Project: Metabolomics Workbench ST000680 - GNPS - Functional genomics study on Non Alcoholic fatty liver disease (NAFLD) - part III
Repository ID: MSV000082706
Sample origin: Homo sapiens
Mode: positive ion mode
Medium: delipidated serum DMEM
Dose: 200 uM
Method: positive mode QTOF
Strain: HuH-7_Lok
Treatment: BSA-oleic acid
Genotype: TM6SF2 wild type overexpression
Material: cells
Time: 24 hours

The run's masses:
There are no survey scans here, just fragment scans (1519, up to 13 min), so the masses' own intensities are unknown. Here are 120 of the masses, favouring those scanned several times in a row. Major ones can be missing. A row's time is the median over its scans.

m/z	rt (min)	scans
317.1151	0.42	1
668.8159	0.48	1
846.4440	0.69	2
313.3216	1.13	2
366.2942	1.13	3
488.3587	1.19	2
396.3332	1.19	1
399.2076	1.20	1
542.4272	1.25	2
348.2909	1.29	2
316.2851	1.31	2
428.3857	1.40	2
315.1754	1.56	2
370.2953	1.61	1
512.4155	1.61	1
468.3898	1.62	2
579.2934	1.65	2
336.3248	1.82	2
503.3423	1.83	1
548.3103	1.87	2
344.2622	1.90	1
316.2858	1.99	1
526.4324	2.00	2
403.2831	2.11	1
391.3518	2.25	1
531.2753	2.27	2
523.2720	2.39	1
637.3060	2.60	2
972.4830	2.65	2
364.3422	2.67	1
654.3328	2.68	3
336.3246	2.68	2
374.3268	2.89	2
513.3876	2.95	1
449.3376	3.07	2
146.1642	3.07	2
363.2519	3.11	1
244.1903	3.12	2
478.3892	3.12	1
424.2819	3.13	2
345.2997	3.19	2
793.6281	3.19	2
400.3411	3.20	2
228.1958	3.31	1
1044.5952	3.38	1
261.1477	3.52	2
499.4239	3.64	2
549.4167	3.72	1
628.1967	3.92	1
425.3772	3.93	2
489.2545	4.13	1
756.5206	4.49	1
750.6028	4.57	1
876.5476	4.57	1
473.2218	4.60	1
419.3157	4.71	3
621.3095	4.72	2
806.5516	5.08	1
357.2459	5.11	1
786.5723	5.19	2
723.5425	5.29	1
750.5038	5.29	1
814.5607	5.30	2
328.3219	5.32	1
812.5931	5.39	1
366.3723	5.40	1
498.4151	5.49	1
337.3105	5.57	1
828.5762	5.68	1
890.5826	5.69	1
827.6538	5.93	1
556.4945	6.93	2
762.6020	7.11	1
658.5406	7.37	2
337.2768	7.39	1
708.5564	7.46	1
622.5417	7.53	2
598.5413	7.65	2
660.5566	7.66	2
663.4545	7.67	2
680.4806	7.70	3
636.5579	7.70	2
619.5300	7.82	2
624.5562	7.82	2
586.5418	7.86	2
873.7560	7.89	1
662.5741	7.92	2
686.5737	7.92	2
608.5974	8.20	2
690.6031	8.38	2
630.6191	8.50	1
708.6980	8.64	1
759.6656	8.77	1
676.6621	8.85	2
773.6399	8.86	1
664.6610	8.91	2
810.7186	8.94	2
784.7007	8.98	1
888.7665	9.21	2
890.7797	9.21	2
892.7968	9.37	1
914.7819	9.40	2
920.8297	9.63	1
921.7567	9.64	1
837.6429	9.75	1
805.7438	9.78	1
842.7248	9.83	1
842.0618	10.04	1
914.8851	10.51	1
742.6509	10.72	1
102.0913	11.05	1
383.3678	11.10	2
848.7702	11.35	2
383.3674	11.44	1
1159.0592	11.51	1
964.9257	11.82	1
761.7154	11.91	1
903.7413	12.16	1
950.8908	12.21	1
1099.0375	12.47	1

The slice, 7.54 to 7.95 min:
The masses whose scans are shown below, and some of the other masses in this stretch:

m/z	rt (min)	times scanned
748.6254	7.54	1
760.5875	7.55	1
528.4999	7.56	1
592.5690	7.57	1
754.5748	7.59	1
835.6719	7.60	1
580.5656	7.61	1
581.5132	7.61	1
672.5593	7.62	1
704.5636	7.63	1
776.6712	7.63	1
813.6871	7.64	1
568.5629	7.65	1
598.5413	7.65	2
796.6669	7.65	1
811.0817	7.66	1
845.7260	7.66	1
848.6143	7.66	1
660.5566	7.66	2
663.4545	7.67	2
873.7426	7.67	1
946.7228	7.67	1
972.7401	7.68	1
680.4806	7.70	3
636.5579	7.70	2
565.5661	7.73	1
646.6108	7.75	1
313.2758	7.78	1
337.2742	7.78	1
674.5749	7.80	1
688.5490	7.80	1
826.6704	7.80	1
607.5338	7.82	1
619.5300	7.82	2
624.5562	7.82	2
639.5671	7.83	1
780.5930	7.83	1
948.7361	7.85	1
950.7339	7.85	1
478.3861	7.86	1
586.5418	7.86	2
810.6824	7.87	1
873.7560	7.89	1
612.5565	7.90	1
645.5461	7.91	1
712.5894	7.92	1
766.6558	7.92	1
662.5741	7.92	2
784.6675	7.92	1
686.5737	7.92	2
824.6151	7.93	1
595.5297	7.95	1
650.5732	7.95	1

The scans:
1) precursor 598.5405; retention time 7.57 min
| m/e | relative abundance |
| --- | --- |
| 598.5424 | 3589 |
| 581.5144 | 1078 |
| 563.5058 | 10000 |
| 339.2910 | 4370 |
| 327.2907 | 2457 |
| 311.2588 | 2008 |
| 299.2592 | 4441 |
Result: Lipid: DG 33:1 (C36H68O5, [M+NH4]+).
Assigned peaks:
  299.2592 = C18H35O3+
  311.2588 = C19H35O3+
  327.2907 = C20H39O3+
  563.5058 = C36H67O4+ loss of H2O + NH3
  581.5144 = C36H69O5+ loss of NH3
  598.5424 = C36H72NO5+ (precursor)

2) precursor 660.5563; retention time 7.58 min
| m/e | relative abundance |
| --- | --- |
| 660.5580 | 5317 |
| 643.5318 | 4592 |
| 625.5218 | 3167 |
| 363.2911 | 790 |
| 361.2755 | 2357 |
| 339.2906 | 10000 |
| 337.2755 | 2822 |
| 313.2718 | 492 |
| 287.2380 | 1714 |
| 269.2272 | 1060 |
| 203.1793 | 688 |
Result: Ion formula C41H74NO5+; adduct and structure open. Likely class: Glycerolipids.
Assigned peaks:
  203.1793 = C15H23+
  269.2272 = C20H29+
  287.2380 = C20H31O+
  313.2718 = C19H37O3+
  337.2755 = C24H35N+•
  339.2906 = C21H39O3+
  361.2755 = C26H35N+•
  625.5218 = C41H69O4+ loss of H2O + NH3
  643.5318 = C41H71O5+ loss of NH3
  660.5580 = C41H74NO5+ (precursor)

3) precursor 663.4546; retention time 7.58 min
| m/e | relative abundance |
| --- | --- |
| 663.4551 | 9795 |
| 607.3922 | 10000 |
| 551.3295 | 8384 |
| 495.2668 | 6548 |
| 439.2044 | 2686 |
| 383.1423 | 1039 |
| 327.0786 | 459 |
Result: [M+H]+, C42H63O4P, CC(C)(C)c1ccc(OP(=O)(Oc2ccc(C(C)(C)C)cc2C(C)(C)C)Oc2ccc(C(C)(C)C)cc2C(C)(C)C)c(C(C)(C)C)c1, Tris(2,4-di-tert-butylphenyl)phosphate [level 2]. Class: Organic acids and derivatives > Organic phosphoric acids and derivatives.
Assigned peaks:
  383.1423 = C22H24O4P+
  439.2044 = C26H32O4P+
  495.2668 = C30H40O4P+ loss of C12H24
  551.3295 = C34H48O4P+ loss of C8H16
  607.3922 = C38H56O4P+ loss of C4H8
  663.4551 = C42H64O4P+ (precursor)

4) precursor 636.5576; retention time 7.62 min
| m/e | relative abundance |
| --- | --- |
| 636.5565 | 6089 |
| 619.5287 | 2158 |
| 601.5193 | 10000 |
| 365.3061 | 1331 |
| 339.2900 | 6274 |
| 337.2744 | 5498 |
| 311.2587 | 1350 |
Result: Level 3: DG 18:1_18:2 | C39H70O5 | [M+NH4]+.
Assigned peaks:
  311.2587 = C19H35O3+
  337.2744 = C21H37O3+
  339.2900 = C21H39O3+
  365.3061 = C23H41O3+
  601.5193 = C39H69O4+ loss of H2O + NH3
  619.5287 = C39H71O5+ loss of NH3
  636.5565 = C39H74NO5+ (precursor)

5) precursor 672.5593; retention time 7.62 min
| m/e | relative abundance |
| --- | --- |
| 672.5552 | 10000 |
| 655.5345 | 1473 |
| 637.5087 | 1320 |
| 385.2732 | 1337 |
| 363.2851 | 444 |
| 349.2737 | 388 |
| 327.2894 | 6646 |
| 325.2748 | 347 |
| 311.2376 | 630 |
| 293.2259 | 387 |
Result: Ion formula probably C42H74NO5+.
Assigned peaks:
  293.2259 = C22H29+
  311.2376 = C22H31O+
  325.2748 = C20H37O3+
  327.2894 = C20H39O3+
  349.2737 = C22H37O3+
  385.2732 = C25H37O3+
  672.5552 = C42H74NO5+ (precursor)

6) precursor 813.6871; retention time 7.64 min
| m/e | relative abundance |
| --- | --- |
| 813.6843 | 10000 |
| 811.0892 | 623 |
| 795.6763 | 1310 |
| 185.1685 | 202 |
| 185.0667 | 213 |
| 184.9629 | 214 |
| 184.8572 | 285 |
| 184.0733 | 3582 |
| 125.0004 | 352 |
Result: Lipid: SM 42:2;O2 (C47H93N2O6P, [M+H]+). Sum composition; the individual chains are not resolved.
Assigned peaks:
  125.0004 = C2H6O4P+
  184.0733 = C5H15NO4P+
  795.6763 = C47H92N2O5P+ loss of H2O
  813.6843 = C47H94N2O6P+ (precursor)

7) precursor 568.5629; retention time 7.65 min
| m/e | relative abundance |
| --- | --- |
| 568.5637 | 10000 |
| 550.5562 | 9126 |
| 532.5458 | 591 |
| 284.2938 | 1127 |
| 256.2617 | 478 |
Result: Likely inorganic or metal-containing ion.

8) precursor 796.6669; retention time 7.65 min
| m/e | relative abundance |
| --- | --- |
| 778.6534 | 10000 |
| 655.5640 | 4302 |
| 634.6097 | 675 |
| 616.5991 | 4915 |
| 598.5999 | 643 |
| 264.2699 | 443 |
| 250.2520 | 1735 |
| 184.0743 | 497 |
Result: Ion C47H90NO8+, likely [M+H]+ of C47H89NO8; structure open. Likely class: Sphingolipids.
Assigned peaks:
  250.2520 = C17H32N+
  616.5991 = C41H78NO2+ loss of C6H12O6
  634.6097 = C41H80NO3+ loss of C6H10O5
  778.6534 = C47H88NO7+ loss of H2O

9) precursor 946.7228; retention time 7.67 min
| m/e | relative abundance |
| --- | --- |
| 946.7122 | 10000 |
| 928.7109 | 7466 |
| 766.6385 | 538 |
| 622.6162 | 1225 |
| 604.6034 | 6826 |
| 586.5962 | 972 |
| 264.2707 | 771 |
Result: Ion C52H100NO13+, likely [M+H]+ of C52H99NO13; structure open. Likely class: Sphingolipids.
Assigned peaks:
  604.6034 = C40H78NO2+
  766.6385 = C42H88NO10+ loss of C10H12O3
  928.7109 = C52H98NO12+ loss of H2O
  946.7122 = C52H100NO13+ (precursor)

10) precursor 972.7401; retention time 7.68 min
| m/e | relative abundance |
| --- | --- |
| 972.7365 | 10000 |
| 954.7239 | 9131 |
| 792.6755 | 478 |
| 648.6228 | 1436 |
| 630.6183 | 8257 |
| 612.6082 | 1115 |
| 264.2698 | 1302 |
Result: Hex2Cer 18:1;O2/24:1, C54H101NO13, [M+H]+ (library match). Class: dihexosylceramide.
Assigned peaks:
  612.6082 = C42H78NO+
  630.6183 = C42H80NO2+
  954.7239 = C54H100NO12+ loss of H2O
  972.7365 = C54H102NO13+ (precursor)

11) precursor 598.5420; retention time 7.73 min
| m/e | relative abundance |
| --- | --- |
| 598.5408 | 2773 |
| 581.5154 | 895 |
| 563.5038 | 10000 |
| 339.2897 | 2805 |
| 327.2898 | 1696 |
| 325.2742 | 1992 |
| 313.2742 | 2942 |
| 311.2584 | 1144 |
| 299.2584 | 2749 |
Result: DG 33:1, C36H68O5, [M+NH4]+; diacylglycerol by its class-specific fragments.
Assigned peaks:
  299.2584 = C18H35O3+
  311.2584 = C19H35O3+
  313.2742 = C19H37O3+
  325.2742 = C20H37O3+
  327.2898 = C20H39O3+
  339.2897 = C21H39O3+
  563.5038 = C36H67O4+ loss of H2O + NH3
  581.5154 = C36H69O5+ loss of NH3
  598.5408 = C36H72NO5+ (precursor)

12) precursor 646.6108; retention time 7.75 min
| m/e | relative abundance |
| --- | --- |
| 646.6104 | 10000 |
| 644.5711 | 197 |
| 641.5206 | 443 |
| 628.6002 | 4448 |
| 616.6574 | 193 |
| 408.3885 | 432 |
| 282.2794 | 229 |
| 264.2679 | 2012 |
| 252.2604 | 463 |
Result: Fragments are those of a ceramide. Mass fits Cer 18:1;O2/24:2, C42H79NO3, as [M+H]+.
Assigned peaks:
  264.2679 = C18H34N+
  282.2794 = C18H36NO+
  628.6002 = C42H78NO2+ loss of H2O
  646.6104 = C42H80NO3+ (precursor)

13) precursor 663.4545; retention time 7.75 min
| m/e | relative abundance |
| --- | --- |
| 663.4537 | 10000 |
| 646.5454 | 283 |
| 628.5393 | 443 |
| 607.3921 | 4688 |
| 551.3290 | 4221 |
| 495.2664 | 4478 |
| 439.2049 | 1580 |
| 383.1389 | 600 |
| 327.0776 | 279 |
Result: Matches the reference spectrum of Tris(2,4-di-tert-butylphenyl)phosphate. Formula C42H63O4P, ion [M+H]+, structure CC(C)(C)c1ccc(OP(=O)(Oc2ccc(C(C)(C)C)cc2C(C)(C)C)Oc2ccc(C(C)(C)C)cc2C(C)(C)C)c(C(C)(C)C)c1. Class: Organic phosphoric acids and derivatives.
Assigned peaks:
  383.1389 = C22H24O4P+
  439.2049 = C26H32O4P+
  495.2664 = C30H40O4P+ loss of C12H24
  551.3290 = C34H48O4P+ loss of C8H16
  607.3921 = C38H56O4P+ loss of C4H8
  663.4537 = C42H64O4P+ (precursor)

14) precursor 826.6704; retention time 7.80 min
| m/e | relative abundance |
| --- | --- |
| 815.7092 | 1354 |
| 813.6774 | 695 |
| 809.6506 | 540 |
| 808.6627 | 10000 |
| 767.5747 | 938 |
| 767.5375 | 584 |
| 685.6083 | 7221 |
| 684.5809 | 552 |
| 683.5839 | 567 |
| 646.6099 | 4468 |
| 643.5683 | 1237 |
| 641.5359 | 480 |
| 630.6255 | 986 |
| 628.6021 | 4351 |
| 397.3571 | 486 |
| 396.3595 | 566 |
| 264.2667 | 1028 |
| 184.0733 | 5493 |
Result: [M+H]+ of PC O-40:3, C48H92NO7P (rule-based lipid annotation).
Assigned peaks:
  184.0733 = C5H15NO4P+
  628.6021 = C42H78NO2+ loss of C6H15O5P
  646.6099 = C42H80NO3+ loss of C6H13O4P

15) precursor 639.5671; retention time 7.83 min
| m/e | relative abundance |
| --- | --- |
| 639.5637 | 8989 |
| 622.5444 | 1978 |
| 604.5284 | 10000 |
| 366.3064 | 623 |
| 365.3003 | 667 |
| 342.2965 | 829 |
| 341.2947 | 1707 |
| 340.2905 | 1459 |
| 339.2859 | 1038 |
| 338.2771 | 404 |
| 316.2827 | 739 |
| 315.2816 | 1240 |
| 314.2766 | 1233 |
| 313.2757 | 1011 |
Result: Ion formula probably C38H75N2O5+. This ion alone may not settle the call.
Assigned peaks:
  313.2757 = C22H35N+•
  316.2827 = C18H38NO3+
  341.2947 = C23H37N2+
  365.3003 = C18H41N2O5+
  604.5284 = C38H70NO4+ loss of H2O + NH3
  639.5637 = C38H75N2O5+ (precursor)

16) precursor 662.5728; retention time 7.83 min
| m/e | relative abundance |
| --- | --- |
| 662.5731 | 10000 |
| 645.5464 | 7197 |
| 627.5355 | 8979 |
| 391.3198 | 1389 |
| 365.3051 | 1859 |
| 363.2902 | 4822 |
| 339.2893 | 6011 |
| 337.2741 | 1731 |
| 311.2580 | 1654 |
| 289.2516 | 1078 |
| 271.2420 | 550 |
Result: DG 38:4, C41H72O5, [M+NH4]+; diacylglycerol by its class-specific fragments. Sum composition; the individual chains are not resolved.
Assigned peaks:
  271.2420 = C20H31+
  289.2516 = C20H33O+
  311.2580 = C19H35O3+
  337.2741 = C21H37O3+
  339.2893 = C21H39O3+
  363.2902 = C23H39O3+
  365.3051 = C23H41O3+
  391.3198 = C25H43O3+
  627.5355 = C41H71O4+ loss of H2O + NH3
  645.5464 = C41H73O5+ loss of NH3
  662.5731 = C41H76NO5+ (precursor)

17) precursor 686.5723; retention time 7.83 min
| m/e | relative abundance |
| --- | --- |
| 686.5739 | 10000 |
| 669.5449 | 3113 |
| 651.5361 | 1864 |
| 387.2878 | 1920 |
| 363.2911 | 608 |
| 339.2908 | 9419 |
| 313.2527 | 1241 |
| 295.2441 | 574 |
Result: diacylglycerol; DG 18:1_22:5; C43H72O5; [M+NH4]+. Double-bond positions are not determined.
Assigned peaks:
  313.2527 = C22H33O+
  339.2908 = C21H39O3+
  387.2878 = C25H39O3+
  651.5361 = C43H71O4+ loss of H2O + NH3
  669.5449 = C43H73O5+ loss of NH3
  686.5739 = C43H76NO5+ (precursor)

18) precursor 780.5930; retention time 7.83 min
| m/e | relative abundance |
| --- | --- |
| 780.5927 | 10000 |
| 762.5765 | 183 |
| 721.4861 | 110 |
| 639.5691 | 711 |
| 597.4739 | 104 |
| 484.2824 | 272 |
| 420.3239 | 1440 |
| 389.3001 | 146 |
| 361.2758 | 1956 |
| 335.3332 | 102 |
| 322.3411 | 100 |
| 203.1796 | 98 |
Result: Ion C45H83NO7P+, likely [M+H]+ of C45H82NO7P; structure open. Likely class: Glycerophospholipids.
Assigned peaks:
  203.1796 = C15H23+
  361.2758 = C26H35N+•
  484.2824 = C25H43NO6P+
  639.5691 = C43H75O3+ loss of C2H8NO4P
  762.5765 = C45H81NO6P+ loss of H2O
  780.5927 = C45H83NO7P+ (precursor)

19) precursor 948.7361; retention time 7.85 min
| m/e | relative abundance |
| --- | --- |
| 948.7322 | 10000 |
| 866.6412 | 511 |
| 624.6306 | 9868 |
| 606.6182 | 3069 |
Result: Ion C52H102NO13+, likely [M+H]+ of C52H101NO13; structure open. Likely class: Sphingolipids.
Assigned peaks:
  606.6182 = C40H80NO2+
  624.6306 = C40H82NO3+
  948.7322 = C52H102NO13+ (precursor)

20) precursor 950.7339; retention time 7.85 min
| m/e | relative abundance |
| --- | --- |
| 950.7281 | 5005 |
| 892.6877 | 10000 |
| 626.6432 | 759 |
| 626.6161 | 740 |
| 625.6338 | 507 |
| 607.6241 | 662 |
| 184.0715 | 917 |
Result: Ion formula probably C52H102NO13+. The selected precursor is its M+2 isotope peak.

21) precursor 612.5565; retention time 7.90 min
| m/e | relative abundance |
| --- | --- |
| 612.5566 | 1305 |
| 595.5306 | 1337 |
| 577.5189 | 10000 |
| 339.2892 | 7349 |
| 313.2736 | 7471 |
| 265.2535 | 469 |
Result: [M+NH4]+ of DG 16:0_18:1, C37H70O5 (rule-based lipid annotation).
Assigned peaks:
  265.2535 = C18H33O+
  313.2736 = C19H37O3+
  339.2892 = C21H39O3+
  577.5189 = C37H69O4+ loss of H2O + NH3
  595.5306 = C37H71O5+ loss of NH3
  612.5566 = C37H74NO5+ (precursor)

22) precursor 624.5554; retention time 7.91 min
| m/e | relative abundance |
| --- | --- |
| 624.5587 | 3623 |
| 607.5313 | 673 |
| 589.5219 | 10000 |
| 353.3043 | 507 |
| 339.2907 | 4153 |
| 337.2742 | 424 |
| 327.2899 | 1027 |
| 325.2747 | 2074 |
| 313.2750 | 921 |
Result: Lipid: DG 17:1_18:1 (C38H70O5, [M+NH4]+).
Assigned peaks:
  313.2750 = C19H37O3+
  325.2747 = C20H37O3+
  327.2899 = C20H39O3+
  337.2742 = C21H37O3+
  339.2907 = C21H39O3+
  353.3043 = C22H41O3+
  607.5313 = C38H71O5+ loss of NH3
  624.5587 = C38H74NO5+ (precursor)

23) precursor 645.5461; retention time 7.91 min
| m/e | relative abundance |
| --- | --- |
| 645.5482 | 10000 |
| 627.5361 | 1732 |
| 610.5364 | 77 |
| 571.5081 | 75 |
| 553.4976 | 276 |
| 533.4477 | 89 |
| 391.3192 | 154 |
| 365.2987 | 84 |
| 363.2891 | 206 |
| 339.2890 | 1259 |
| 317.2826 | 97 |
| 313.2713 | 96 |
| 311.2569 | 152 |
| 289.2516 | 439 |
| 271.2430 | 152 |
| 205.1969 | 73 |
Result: Comes out with scan 16, and together they fit one molecule, C41H72O5, as [M+NH4]+ there and [M+H]+ here. That would make the ion C41H73O5+.
Assigned peaks:
  271.2430 = C20H31+
  289.2516 = C20H33O+
  311.2569 = C19H35O3+
  317.2826 = C22H37O+
  339.2890 = C21H39O3+
  363.2891 = C23H39O3+
  391.3192 = C25H43O3+
  553.4976 = C38H65O2+ loss of C3H8O3
  571.5081 = C38H67O3+ loss of C3H6O2
  627.5361 = C41H71O4+ loss of H2O
  645.5482 = C41H73O5+ (precursor)

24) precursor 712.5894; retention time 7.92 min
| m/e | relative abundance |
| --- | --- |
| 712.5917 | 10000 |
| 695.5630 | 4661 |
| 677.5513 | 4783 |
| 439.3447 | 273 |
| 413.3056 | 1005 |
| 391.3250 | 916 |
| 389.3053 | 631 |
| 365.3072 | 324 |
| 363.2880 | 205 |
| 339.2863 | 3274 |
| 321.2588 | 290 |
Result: Level 3: DG 18:1_24:6 | C45H74O5 | [M+NH4]+.
Assigned peaks:
  321.2588 = C24H33+
  363.2880 = C23H39O3+
  389.3053 = C25H41O3+
  391.3250 = C28H41N+•
  413.3056 = C27H41O3+
  677.5513 = C45H73O4+ loss of H2O + NH3
  695.5630 = C45H75O5+ loss of NH3
  712.5917 = C45H78NO5+ (precursor)

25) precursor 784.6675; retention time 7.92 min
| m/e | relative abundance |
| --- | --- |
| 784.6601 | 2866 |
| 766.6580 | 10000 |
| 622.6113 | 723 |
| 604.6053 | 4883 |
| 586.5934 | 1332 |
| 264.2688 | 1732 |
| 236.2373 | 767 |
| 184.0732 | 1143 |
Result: Ion C46H90NO8+, likely [M+H]+ of C46H89NO8; structure open. Likely class: Sphingolipids.
Assigned peaks:
  236.2373 = C16H30N+
  264.2688 = C18H34N+
  586.5934 = C40H76NO+ loss of C6H14O7
  604.6053 = C40H78NO2+ loss of C6H12O6
  622.6113 = C40H80NO3+ loss of C6H10O5
  766.6580 = C46H88NO7+ loss of H2O
  784.6601 = C46H90NO8+ (precursor)

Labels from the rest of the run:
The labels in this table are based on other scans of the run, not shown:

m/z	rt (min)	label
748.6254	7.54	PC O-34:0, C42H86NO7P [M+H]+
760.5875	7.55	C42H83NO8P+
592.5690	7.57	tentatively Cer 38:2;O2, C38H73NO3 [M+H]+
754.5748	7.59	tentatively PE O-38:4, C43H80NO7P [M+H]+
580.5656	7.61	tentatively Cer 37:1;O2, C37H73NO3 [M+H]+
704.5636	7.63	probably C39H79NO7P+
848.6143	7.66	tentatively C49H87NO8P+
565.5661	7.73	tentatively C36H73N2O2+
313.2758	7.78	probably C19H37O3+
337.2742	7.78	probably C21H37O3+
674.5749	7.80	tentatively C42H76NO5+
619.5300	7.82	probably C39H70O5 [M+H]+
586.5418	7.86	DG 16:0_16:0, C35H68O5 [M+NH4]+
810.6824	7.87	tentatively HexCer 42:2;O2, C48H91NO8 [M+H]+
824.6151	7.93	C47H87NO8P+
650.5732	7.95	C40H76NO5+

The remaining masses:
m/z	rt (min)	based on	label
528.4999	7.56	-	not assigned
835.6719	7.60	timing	probably [M+Na]+ of the molecule that gives 813.6871 (SM 42:2;O2)
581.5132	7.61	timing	probably [M+H]+ of the molecule that gives 598.5413 (DG 33:1)
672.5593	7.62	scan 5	tentatively C42H74NO5+
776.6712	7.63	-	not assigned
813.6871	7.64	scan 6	SM 42:2;O2, C47H93N2O6P [M+H]+
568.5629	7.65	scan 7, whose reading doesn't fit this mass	not assigned
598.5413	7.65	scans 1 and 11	DG 33:1, C36H68O5 [M+NH4]+
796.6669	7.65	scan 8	probably C47H89NO8 [M+H]+
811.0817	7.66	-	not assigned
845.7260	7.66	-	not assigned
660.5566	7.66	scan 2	C41H74NO5+
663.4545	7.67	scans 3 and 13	putatively Tris(2,4-di-tert-butylphenyl)phosphate, C42H63O4P [M+H]+, usually a lab contaminant
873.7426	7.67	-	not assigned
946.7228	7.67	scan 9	probably C52H99NO13 [M+H]+
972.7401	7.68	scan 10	putatively Hex2Cer 18:1;O2/24:1, C54H101NO13 [M+H]+
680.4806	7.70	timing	probably [M+NH4]+ of the molecule that gives 663.4545 (putatively Tris(2,4-di-tert-butylphenyl)phosphate), usually a lab contaminant
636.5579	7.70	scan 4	DG 18:1_18:2, C39H70O5 [M+NH4]+
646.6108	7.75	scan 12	Cer 18:1;O2/24:2, C42H79NO3 [M+H]+
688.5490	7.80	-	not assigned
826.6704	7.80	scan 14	PC O-40:3, C48H92NO7P [M+H]+
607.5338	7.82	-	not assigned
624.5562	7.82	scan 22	DG 17:1_18:1, C38H70O5 [M+NH4]+
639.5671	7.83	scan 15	tentatively C38H75N2O5+
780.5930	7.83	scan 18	probably C45H82NO7P [M+H]+
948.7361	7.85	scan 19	probably C52H101NO13 [M+H]+
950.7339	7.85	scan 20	perhaps an isotope peak of C52H102NO13+
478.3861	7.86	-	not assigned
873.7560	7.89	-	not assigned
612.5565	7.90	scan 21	DG 16:0_18:1, C37H70O5 [M+NH4]+
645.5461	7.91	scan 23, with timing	probably [M+H]+ of the molecule that gives 662.5741 (DG 38:4)
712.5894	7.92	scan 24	DG 18:1_24:6, C45H74O5 [M+NH4]+
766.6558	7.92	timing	probably [M+H-H2O]+ of the molecule that gives 784.6675 (C46H89NO8)
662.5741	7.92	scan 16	DG 38:4, C41H72O5 [M+NH4]+
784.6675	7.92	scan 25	probably C46H89NO8 [M+H]+
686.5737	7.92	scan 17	DG 18:1_22:5, C43H72O5 [M+NH4]+
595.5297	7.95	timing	probably [M+H]+ of the molecule that gives 612.5565 (DG 16:0_18:1)

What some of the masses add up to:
- At 7.64 min, 2 masses probably come from one molecule, SM 42:2;O2 (C47H93N2O6P): 813.6871 [M+H]+ and 835.6719 [M+Na]+.
- At 7.65 min, 2 masses probably come from one molecule, DG 33:1 (C36H68O5): 598.5413 [M+NH4]+ and 581.5132 [M+H]+.
- At 7.67 min, 2 masses probably come from one molecule, putatively Tris(2,4-di-tert-butylphenyl)phosphate (C42H63O4P), usually a lab contaminant: 663.4545 [M+H]+ and 680.4806 [M+NH4]+.
- At 7.90 min, 2 masses probably come from one molecule, DG 16:0_18:1 (C37H70O5): 612.5565 [M+NH4]+ and 595.5297 [M+H]+.
- At 7.92 min, 2 masses probably come from one molecule, DG 38:4 (C41H72O5): 662.5741 [M+NH4]+ and 645.5461 [M+H]+.
- At 7.92 min, 2 masses probably come from one molecule, C46H89NO8: 784.6675 [M+H]+ and 766.6558 [M+H-H2O]+.